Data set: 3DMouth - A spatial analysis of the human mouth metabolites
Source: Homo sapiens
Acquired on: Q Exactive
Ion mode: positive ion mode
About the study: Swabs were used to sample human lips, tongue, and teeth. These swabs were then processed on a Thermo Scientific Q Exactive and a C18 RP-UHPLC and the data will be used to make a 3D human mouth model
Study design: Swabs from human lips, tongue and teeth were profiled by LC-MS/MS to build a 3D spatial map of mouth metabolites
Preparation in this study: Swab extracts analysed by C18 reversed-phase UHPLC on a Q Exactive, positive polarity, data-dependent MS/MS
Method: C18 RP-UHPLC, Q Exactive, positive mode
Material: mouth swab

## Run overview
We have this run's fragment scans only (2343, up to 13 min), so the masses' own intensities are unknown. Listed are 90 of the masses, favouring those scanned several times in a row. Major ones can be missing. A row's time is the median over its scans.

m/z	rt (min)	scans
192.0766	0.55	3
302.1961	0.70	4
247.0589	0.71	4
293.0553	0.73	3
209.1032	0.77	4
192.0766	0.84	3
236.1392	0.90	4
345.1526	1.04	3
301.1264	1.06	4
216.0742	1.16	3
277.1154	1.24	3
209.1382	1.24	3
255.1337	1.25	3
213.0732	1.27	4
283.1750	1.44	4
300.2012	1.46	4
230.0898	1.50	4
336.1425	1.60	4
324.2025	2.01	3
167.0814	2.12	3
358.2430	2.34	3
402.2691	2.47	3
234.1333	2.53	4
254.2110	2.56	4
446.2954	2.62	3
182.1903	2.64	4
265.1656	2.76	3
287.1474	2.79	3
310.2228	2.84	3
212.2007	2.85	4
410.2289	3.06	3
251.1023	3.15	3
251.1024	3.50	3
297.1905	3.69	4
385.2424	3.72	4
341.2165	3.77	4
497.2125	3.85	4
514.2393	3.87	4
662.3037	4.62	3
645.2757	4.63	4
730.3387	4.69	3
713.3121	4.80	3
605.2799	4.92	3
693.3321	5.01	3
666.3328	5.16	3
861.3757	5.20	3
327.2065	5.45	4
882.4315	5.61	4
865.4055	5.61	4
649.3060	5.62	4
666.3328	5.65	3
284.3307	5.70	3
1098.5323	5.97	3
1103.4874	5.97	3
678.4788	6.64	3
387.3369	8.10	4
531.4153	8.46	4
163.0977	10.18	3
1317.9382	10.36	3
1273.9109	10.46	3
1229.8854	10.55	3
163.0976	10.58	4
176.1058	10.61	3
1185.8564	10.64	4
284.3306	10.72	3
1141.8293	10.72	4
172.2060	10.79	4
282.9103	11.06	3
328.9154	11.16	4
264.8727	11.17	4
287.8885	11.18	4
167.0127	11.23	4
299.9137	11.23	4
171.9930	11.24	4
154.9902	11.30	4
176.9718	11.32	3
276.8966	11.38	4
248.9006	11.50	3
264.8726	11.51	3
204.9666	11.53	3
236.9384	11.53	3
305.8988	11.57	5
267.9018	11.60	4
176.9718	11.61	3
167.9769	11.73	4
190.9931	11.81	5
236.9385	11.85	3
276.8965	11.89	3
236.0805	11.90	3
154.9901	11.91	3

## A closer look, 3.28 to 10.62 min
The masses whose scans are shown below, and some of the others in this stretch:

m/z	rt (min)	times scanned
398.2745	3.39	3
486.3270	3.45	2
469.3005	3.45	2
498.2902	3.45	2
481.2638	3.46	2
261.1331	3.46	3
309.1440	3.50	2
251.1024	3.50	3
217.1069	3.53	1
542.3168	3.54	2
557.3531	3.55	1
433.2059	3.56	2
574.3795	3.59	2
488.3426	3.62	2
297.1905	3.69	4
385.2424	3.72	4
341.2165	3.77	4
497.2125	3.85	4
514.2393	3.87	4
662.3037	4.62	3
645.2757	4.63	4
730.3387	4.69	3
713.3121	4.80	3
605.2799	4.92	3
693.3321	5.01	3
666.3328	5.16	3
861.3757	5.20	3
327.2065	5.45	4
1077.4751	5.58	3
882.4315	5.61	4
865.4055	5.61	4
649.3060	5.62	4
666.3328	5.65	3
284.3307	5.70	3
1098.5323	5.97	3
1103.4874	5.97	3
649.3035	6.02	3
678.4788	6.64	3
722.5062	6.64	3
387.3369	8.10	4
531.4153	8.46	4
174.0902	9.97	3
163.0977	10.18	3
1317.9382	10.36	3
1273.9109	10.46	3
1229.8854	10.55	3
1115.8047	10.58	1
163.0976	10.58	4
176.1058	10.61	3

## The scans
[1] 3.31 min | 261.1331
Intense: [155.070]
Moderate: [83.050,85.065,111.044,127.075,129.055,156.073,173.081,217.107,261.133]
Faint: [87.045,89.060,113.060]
Best ion formula, uncertain: C12H21O6+. Possibly formed in the source. Confidence 0.89.
Peak formulas, by exact mass: m/z 83.050 C5H7O+ | m/z 85.065 C5H9O+ | m/z 87.045 C4H7O2+ | m/z 89.060 C4H9O2+ | m/z 111.044 C6H7O2+ | m/z 127.075 C7H11O2+ | m/z 129.055 C6H9O3+ | m/z 217.107 C10H17O5+ | m/z 261.133 C12H21O6+ (precursor)

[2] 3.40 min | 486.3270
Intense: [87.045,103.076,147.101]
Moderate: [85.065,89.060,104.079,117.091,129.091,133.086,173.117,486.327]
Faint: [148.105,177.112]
[M+NH4]+ of C22H44O10; best candidate, uncertain: C=CCOCCOCCOCCOCCOCCOCCOCCOCCOCCOC. Confidence 0.61. Likely class: Organooxygen compounds.
Peak formulas, by exact mass: m/z 85.065 C5H9O+ | m/z 87.045 C4H7O2+ | m/z 89.060 C4H9O2+ | m/z 103.076 C5H11O2+ | m/z 117.091 C6H13O2+ | m/z 129.091 C7H13O2+ | m/z 147.101 C7H15O3+ | m/z 173.117 C9H17O3+ | m/z 486.327 C22H48NO10+ (precursor)
Candidates for C22H44O10 [M+NH4]+, with the chance of each: C=CCOCCOCCOCCOCCOCCOCCOCCOCCOCCOC 61% | none of these 39%

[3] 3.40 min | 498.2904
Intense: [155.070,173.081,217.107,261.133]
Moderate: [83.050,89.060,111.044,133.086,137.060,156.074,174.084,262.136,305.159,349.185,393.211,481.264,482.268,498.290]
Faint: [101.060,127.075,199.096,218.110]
Likely formula C22H40O11 ([M+NH4]+, ion C22H44NO11+). Confidence 0.92. Likely class: Carboxylic acids and derivatives.
Peak formulas, by exact mass: m/z 83.050 C5H7O+ | m/z 89.060 C4H9O2+ | m/z 111.044 C6H7O2+ | m/z 137.060 C8H9O2+ | m/z 199.096 C10H15O4+ | m/z 217.107 C10H17O5+ | m/z 261.133 C12H21O6+ | m/z 305.159 C14H25O7+ | m/z 349.185 C16H29O8+ | m/z 393.211 C18H33O9+ | m/z 481.264 C22H41O11+ | m/z 498.290 C22H44NO11+ (precursor)

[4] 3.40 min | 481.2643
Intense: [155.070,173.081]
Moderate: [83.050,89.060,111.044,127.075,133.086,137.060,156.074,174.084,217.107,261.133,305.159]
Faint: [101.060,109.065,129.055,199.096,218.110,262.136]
Appears at about the same time as scan 3, and the two masses fit one molecule, C22H40O11, as [M+NH4]+ there and [M+H]+ here. That would make the ion C22H41O11+.
Peak formulas, by exact mass: m/z 83.050 C5H7O+ | m/z 89.060 C4H9O2+ | m/z 101.060 C5H9O2+ | m/z 111.044 C6H7O2+ | m/z 127.075 C7H11O2+ | m/z 129.055 C6H9O3+ | m/z 137.060 C8H9O2+ | m/z 199.096 C10H15O4+ | m/z 217.107 C10H17O5+ | m/z 261.133 C12H21O6+ | m/z 305.159 C14H25O7+
Candidates, with the chance of each: O=C1CCCCC(=O)OCCOCCOCCOCCOCCOCCOCCOCCO1 as [M+H]+ (in silico) 9% | O=C(CCCCC(=O)OCCOCCOCCOCCO)OCCOCCOCCOCCO as [M+H-H2O]+ 4% | none of these 87%

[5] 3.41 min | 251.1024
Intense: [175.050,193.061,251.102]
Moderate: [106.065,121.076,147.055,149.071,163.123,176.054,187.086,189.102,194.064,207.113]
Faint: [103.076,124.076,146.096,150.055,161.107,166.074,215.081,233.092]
Likely formula C12H14N2O4 ([M+H]+, ion C12H15N2O4+). Confidence 1.00.
Peak formulas, by exact mass: m/z 106.065 C7H8N+ | m/z 121.076 C7H9N2+ | m/z 124.076 C7H10NO+ | m/z 147.055 C8H7N2O+ | m/z 149.071 C8H9N2O+ | m/z 150.055 C8H8NO2+ | m/z 161.107 C10H13N2+ | m/z 163.123 C10H15N2+ | m/z 175.050 C9H7N2O2+ | m/z 187.086 C11H11N2O+ | m/z 189.102 C11H13N2O+ | m/z 193.061 C9H9N2O3+ | m/z 207.113 C11H15N2O2+ | m/z 215.081 C12H11N2O2+ | m/z 233.092 C12H13N2O3+ | m/z 251.102 C12H15N2O4+ (precursor)

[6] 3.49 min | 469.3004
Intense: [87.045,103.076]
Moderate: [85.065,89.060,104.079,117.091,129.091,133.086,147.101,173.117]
Comes out with scan 2, and together they fit one molecule, C22H44O10, as [M+NH4]+ there and [M+H]+ here. The ion is then C22H45O10+.
Peak formulas, by exact mass: m/z 85.065 C5H9O+ | m/z 87.045 C4H7O2+ | m/z 89.060 C4H9O2+ | m/z 103.076 C5H11O2+ | m/z 117.091 C6H13O2+ | m/z 129.091 C7H13O2+ | m/z 147.101 C7H15O3+ | m/z 173.117 C9H17O3+

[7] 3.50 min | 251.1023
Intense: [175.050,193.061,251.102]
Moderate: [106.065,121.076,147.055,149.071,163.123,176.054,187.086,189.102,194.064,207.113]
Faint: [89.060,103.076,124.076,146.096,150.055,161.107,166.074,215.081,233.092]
Likely formula C12H14N2O4 ([M+H]+, ion C12H15N2O4+). Confidence 1.00.
Peak formulas, by exact mass: m/z 103.076 C5H11O2+ | m/z 106.065 C7H8N+ | m/z 121.076 C7H9N2+ | m/z 124.076 C7H10NO+ | m/z 147.055 C8H7N2O+ | m/z 149.071 C8H9N2O+ | m/z 161.107 C10H13N2+ | m/z 163.123 C10H15N2+ | m/z 175.050 C9H7N2O2+ | m/z 187.086 C11H11N2O+ | m/z 189.102 C11H13N2O+ | m/z 193.061 C9H9N2O3+ | m/z 207.113 C11H15N2O2+ | m/z 215.081 C12H11N2O2+ | m/z 233.092 C12H13N2O3+ | m/z 251.102 C12H15N2O4+ (precursor)

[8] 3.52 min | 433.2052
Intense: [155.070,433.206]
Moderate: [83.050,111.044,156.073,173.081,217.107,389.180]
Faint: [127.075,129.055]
Composition C20H33O10+; not identified further. Confidence 0.94. Likely class: Carboxylic acids and derivatives. Possibly formed in the source.
Peak formulas, by exact mass: m/z 83.050 C5H7O+ | m/z 111.044 C6H7O2+ | m/z 127.075 C7H11O2+ | m/z 129.055 C6H9O3+ | m/z 217.107 C10H17O5+ | m/z 389.180 C18H29O9+ | m/z 433.206 C20H33O10+ (precursor)

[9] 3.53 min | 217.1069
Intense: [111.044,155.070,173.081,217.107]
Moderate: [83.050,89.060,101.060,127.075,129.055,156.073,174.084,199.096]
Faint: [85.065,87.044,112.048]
Composition C10H17O5+; not identified further. Possibly formed in the source. Confidence 0.99.
Peak formulas, by exact mass: m/z 83.050 C5H7O+ | m/z 87.044 C4H7O2+ | m/z 89.060 C4H9O2+ | m/z 101.060 C5H9O2+ | m/z 111.044 C6H7O2+ | m/z 127.075 C7H11O2+ | m/z 129.055 C6H9O3+ | m/z 199.096 C10H15O4+ | m/z 217.107 C10H17O5+ (precursor)

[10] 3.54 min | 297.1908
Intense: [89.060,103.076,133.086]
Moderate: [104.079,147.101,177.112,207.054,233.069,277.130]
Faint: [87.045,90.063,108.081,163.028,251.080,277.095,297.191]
Likely formula C13H28O7 ([M+H]+, ion C13H29O7+). Confidence 0.98. Likely class: Organooxygen compounds.
Peak formulas, by exact mass: m/z 87.045 C4H7O2+ | m/z 89.060 C4H9O2+ | m/z 103.076 C5H11O2+ | m/z 147.101 C7H15O3+ | m/z 177.112 C8H17O4+ | m/z 297.191 C13H29O7+ (precursor)
Candidates for C13H28O7 [M+H]+, with the chance of each: hexaethylene glycol monomethyl ether, COCCOCCOCCOCCOCCOCCO 55% | none of these 45%

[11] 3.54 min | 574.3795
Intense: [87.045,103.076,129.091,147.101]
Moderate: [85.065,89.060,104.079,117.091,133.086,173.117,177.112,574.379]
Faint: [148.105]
Likely formula C26H52O12 ([M+NH4]+, ion C26H56NO12+). Confidence 0.95. Likely class: Organooxygen compounds.
Peak formulas, by exact mass: m/z 85.065 C5H9O+ | m/z 87.045 C4H7O2+ | m/z 89.060 C4H9O2+ | m/z 103.076 C5H11O2+ | m/z 117.091 C6H13O2+ | m/z 129.091 C7H13O2+ | m/z 147.101 C7H15O3+ | m/z 173.117 C9H17O3+ | m/z 177.112 C8H17O4+ | m/z 574.379 C26H56NO12+ (precursor)
Candidates for C26H52O12 [M+NH4]+, with the chance of each: C=CCOCCOCCOCCOCCOCCOCCOCCOCCOCCOCCOCCOC 50% | COCCOCCOCCOCCOCCOCCOCCOCCOCCOCCOC1CCCCO1 6% | COCCOCCOCCOCCOCCOCCOCCOCCOCCOCCC(=O)OC(C)(C)C 5% | none of these 39%

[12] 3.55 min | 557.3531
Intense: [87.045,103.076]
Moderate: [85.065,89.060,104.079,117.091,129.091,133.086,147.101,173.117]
Appears at about the same time as scan 11, and together they fit one molecule, C26H52O12, as [M+NH4]+ there and [M+H]+ here. [M+H]+ of C26H52O12; best candidate, uncertain: C=CCOCCOCCOCCOCCOCCOCCOCCOCCOCCOCCOCCOC. Confidence 0.61. Likely class: Organooxygen compounds.
Peak formulas, by exact mass: m/z 85.065 C5H9O+ | m/z 87.045 C4H7O2+ | m/z 89.060 C4H9O2+ | m/z 103.076 C5H11O2+ | m/z 117.091 C6H13O2+ | m/z 129.091 C7H13O2+ | m/z 147.101 C7H15O3+ | m/z 173.117 C9H17O3+
Candidates for C26H52O12 [M+H]+, with the chance of each: C=CCOCCOCCOCCOCCOCCOCCOCCOCCOCCOCCOCCOC 61% | COCCOCCOCCOCCOCCOCCOCCOCCOCCOCCOC1CCCCO1 6% | C=COCCCOCCOCCOCCOCCOCCOCCOCCOCCOCCOCCOC 3% | none of these 30%

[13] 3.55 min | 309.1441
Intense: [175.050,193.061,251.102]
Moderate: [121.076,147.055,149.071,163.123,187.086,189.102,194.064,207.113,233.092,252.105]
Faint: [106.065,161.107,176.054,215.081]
Likely formula C15H20N2O5 ([M+H]+, ion C15H21N2O5+). Confidence 0.92.
Peak formulas, by exact mass: m/z 121.076 C7H9N2+ | m/z 147.055 C8H7N2O+ | m/z 149.071 C8H9N2O+ | m/z 163.123 C10H15N2+ | m/z 175.050 C9H7N2O2+ | m/z 187.086 C11H11N2O+ | m/z 189.102 C11H13N2O+ | m/z 193.061 C9H9N2O3+ | m/z 207.113 C11H15N2O2+ | m/z 233.092 C12H13N2O3+ | m/z 251.102 C12H15N2O4+

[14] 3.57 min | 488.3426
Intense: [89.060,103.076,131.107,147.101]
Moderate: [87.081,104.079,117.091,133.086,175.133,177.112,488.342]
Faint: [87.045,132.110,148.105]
Likely formula C22H46O10 ([M+NH4]+, ion C22H50NO10+). Confidence 1.00. Likely class: Organooxygen compounds.
Peak formulas, by exact mass: m/z 87.081 C5H11O+ | m/z 89.060 C4H9O2+ | m/z 103.076 C5H11O2+ | m/z 117.091 C6H13O2+ | m/z 131.107 C7H15O2+ | m/z 147.101 C7H15O3+ | m/z 175.133 C9H19O3+ | m/z 177.112 C8H17O4+ | m/z 488.342 C22H50NO10+ (precursor)
Candidates for C22H46O10 [M+NH4]+, with the chance of each: CCCOCCOCCOCCOCCOCCOCCOCCOCCOCCOC 49% | COCCOCCOCCOCCOCCOCCOCCOCCOCCOC(C)C 14% | none of these 37%

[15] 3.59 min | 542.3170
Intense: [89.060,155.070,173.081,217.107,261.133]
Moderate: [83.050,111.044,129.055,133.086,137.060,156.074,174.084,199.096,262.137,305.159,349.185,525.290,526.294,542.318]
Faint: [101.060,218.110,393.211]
Likely formula C24H44O12 ([M+NH4]+, ion C24H48NO12+). Confidence 0.93. Likely class: Carboxylic acids and derivatives.
Peak formulas, by exact mass: m/z 83.050 C5H7O+ | m/z 89.060 C4H9O2+ | m/z 101.060 C5H9O2+ | m/z 111.044 C6H7O2+ | m/z 129.055 C6H9O3+ | m/z 137.060 C8H9O2+ | m/z 199.096 C10H15O4+ | m/z 217.107 C10H17O5+ | m/z 261.133 C12H21O6+ | m/z 305.159 C14H25O7+ | m/z 349.185 C16H29O8+ | m/z 393.211 C18H33O9+ | m/z 525.290 C24H45O12+ | m/z 542.318 C24H48NO12+ (precursor)

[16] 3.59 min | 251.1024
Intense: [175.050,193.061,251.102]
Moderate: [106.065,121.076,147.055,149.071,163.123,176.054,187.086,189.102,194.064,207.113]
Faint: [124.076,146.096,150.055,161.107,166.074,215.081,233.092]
Composition C12H15N2O4+; not identified further. Confidence 1.00.
Peak formulas, by exact mass: m/z 106.065 C7H8N+ | m/z 121.076 C7H9N2+ | m/z 124.076 C7H10NO+ | m/z 147.055 C8H7N2O+ | m/z 149.071 C8H9N2O+ | m/z 150.055 C8H8NO2+ | m/z 161.107 C10H13N2+ | m/z 163.123 C10H15N2+ | m/z 175.050 C9H7N2O2+ | m/z 187.086 C11H11N2O+ | m/z 189.102 C11H13N2O+ | m/z 193.061 C9H9N2O3+ | m/z 207.113 C11H15N2O2+ | m/z 215.081 C12H11N2O2+ | m/z 233.092 C12H13N2O3+ | m/z 251.102 C12H15N2O4+ (precursor)

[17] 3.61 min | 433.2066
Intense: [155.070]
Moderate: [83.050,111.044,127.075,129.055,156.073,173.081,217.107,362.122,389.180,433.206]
Composition C20H33O10+; not identified further. Confidence 0.94. Likely class: Carboxylic acids and derivatives. Possibly formed in the source.
Peak formulas, by exact mass: m/z 83.050 C5H7O+ | m/z 111.044 C6H7O2+ | m/z 127.075 C7H11O2+ | m/z 129.055 C6H9O3+ | m/z 217.107 C10H17O5+ | m/z 389.180 C18H29O9+ | m/z 433.206 C20H33O10+ (precursor)

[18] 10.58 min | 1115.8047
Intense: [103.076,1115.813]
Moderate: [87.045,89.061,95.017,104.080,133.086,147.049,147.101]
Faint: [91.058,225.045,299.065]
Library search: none. No formula scored well. Fragments with one fitting formula: 89.061 C4H9O2+, 87.045 C4H7O2+.

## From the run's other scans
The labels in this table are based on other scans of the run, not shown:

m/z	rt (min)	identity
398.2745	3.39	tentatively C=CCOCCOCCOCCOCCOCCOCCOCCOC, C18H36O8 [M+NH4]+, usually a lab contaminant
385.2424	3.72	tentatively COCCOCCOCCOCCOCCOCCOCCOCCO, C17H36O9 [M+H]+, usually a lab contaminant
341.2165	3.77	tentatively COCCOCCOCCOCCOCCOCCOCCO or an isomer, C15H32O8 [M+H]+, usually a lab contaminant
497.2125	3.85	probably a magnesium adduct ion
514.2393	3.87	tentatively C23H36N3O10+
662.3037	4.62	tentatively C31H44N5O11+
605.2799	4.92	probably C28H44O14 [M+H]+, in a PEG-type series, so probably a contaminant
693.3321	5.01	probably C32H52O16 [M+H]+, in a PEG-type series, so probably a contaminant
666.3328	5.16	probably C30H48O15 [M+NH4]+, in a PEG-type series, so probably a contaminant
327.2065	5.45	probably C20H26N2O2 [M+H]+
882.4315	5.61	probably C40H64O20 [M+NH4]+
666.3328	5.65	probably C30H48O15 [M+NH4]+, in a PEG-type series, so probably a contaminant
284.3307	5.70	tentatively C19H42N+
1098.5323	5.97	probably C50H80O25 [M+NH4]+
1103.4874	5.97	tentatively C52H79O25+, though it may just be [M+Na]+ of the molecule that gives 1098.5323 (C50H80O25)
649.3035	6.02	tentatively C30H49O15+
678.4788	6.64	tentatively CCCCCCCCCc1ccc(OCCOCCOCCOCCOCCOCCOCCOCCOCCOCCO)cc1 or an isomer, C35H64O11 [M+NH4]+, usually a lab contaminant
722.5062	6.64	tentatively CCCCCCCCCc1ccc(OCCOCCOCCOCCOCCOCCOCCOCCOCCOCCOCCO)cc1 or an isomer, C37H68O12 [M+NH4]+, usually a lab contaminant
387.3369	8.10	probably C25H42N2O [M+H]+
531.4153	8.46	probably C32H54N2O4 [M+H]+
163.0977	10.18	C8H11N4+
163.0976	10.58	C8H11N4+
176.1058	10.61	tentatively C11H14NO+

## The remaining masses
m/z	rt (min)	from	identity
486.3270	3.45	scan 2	tentatively C=CCOCCOCCOCCOCCOCCOCCOCCOCCOCCOC, C22H44O10 [M+NH4]+, usually a lab contaminant
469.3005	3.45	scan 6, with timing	probably [M+H]+ of the molecule that gives 486.3270 (tentatively C=CCOCCOCCOCCOCCOCCOCCOCCOCCOCCOC), usually a lab contaminant
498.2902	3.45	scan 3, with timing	probably [M+NH4]+ of the molecule that gives 481.2638 (C22H40O11), in a PEG-type series, so probably a contaminant
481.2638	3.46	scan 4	probably C22H40O11 [M+H]+, in a PEG-type series, so probably a contaminant
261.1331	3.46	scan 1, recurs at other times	tentatively C12H21O6+ (perhaps background, or a peak's tail)
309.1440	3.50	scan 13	probably C15H20N2O5 [M+H]+
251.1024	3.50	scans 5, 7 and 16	probably C12H14N2O4 [M+H]+
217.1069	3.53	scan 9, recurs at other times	C10H17O5+ (perhaps background, or a peak's tail)
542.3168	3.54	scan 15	probably C24H44O12 [M+NH4]+, in a PEG-type series, so probably a contaminant
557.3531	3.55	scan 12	tentatively C=CCOCCOCCOCCOCCOCCOCCOCCOCCOCCOCCOCCOC, C26H52O12 [M+H]+, usually a lab contaminant
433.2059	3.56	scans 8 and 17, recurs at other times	C20H33O10+ (perhaps background, or a peak's tail)
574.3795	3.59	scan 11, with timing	probably [M+NH4]+ of the molecule that gives 557.3531 (tentatively C=CCOCCOCCOCCOCCOCCOCCOCCOCCOCCOCCOCCOC), usually a lab contaminant
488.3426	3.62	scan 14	probably C22H46O10 [M+NH4]+, in a PEG-type series, so probably a contaminant
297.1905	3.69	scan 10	probably C13H28O7 [M+H]+, in a PEG-type series, so probably a contaminant
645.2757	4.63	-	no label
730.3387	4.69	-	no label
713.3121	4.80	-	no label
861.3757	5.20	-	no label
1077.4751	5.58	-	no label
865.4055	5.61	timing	probably [M+H]+ of the molecule that gives 882.4315 (C40H64O20)
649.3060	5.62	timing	probably [M+H]+ of the molecule that gives 666.3328 (C30H48O15), in a PEG-type series, so probably a contaminant
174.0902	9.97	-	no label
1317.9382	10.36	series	probably a PEG-type polymer or detergent, one of a series 44.026 Da apart in neutral mass
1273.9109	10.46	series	probably a PEG-type polymer or detergent, one of a series 44.026 Da apart in neutral mass
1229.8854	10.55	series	probably a PEG-type polymer or detergent, one of a series 44.026 Da apart in neutral mass
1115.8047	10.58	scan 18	no label

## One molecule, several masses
- At 3.45 min, 2 masses probably come from one molecule, tentatively C=CCOCCOCCOCCOCCOCCOCCOCCOCCOCCOC (C22H44O10), usually a lab contaminant: 486.3270 [M+NH4]+ and 469.3005 [M+H]+.
- At 3.46 min, 2 masses probably come from one molecule, C22H40O11, in a PEG-type series, so probably a contaminant: 481.2638 [M+H]+ and 498.2902 [M+NH4]+.
- At 3.55 min, 2 masses probably come from one molecule, tentatively C=CCOCCOCCOCCOCCOCCOCCOCCOCCOCCOCCOCCOC (C26H52O12), usually a lab contaminant: 557.3531 [M+H]+ and 574.3795 [M+NH4]+.
- At 5.61 min, 2 masses probably come from one molecule, C40H64O20: 882.4315 [M+NH4]+ and 865.4055 [M+H]+.
- At 5.65 min, 2 masses probably come from one molecule, C30H48O15, in a PEG-type series, so probably a contaminant: 666.3328 [M+NH4]+ and 649.3060 [M+H]+.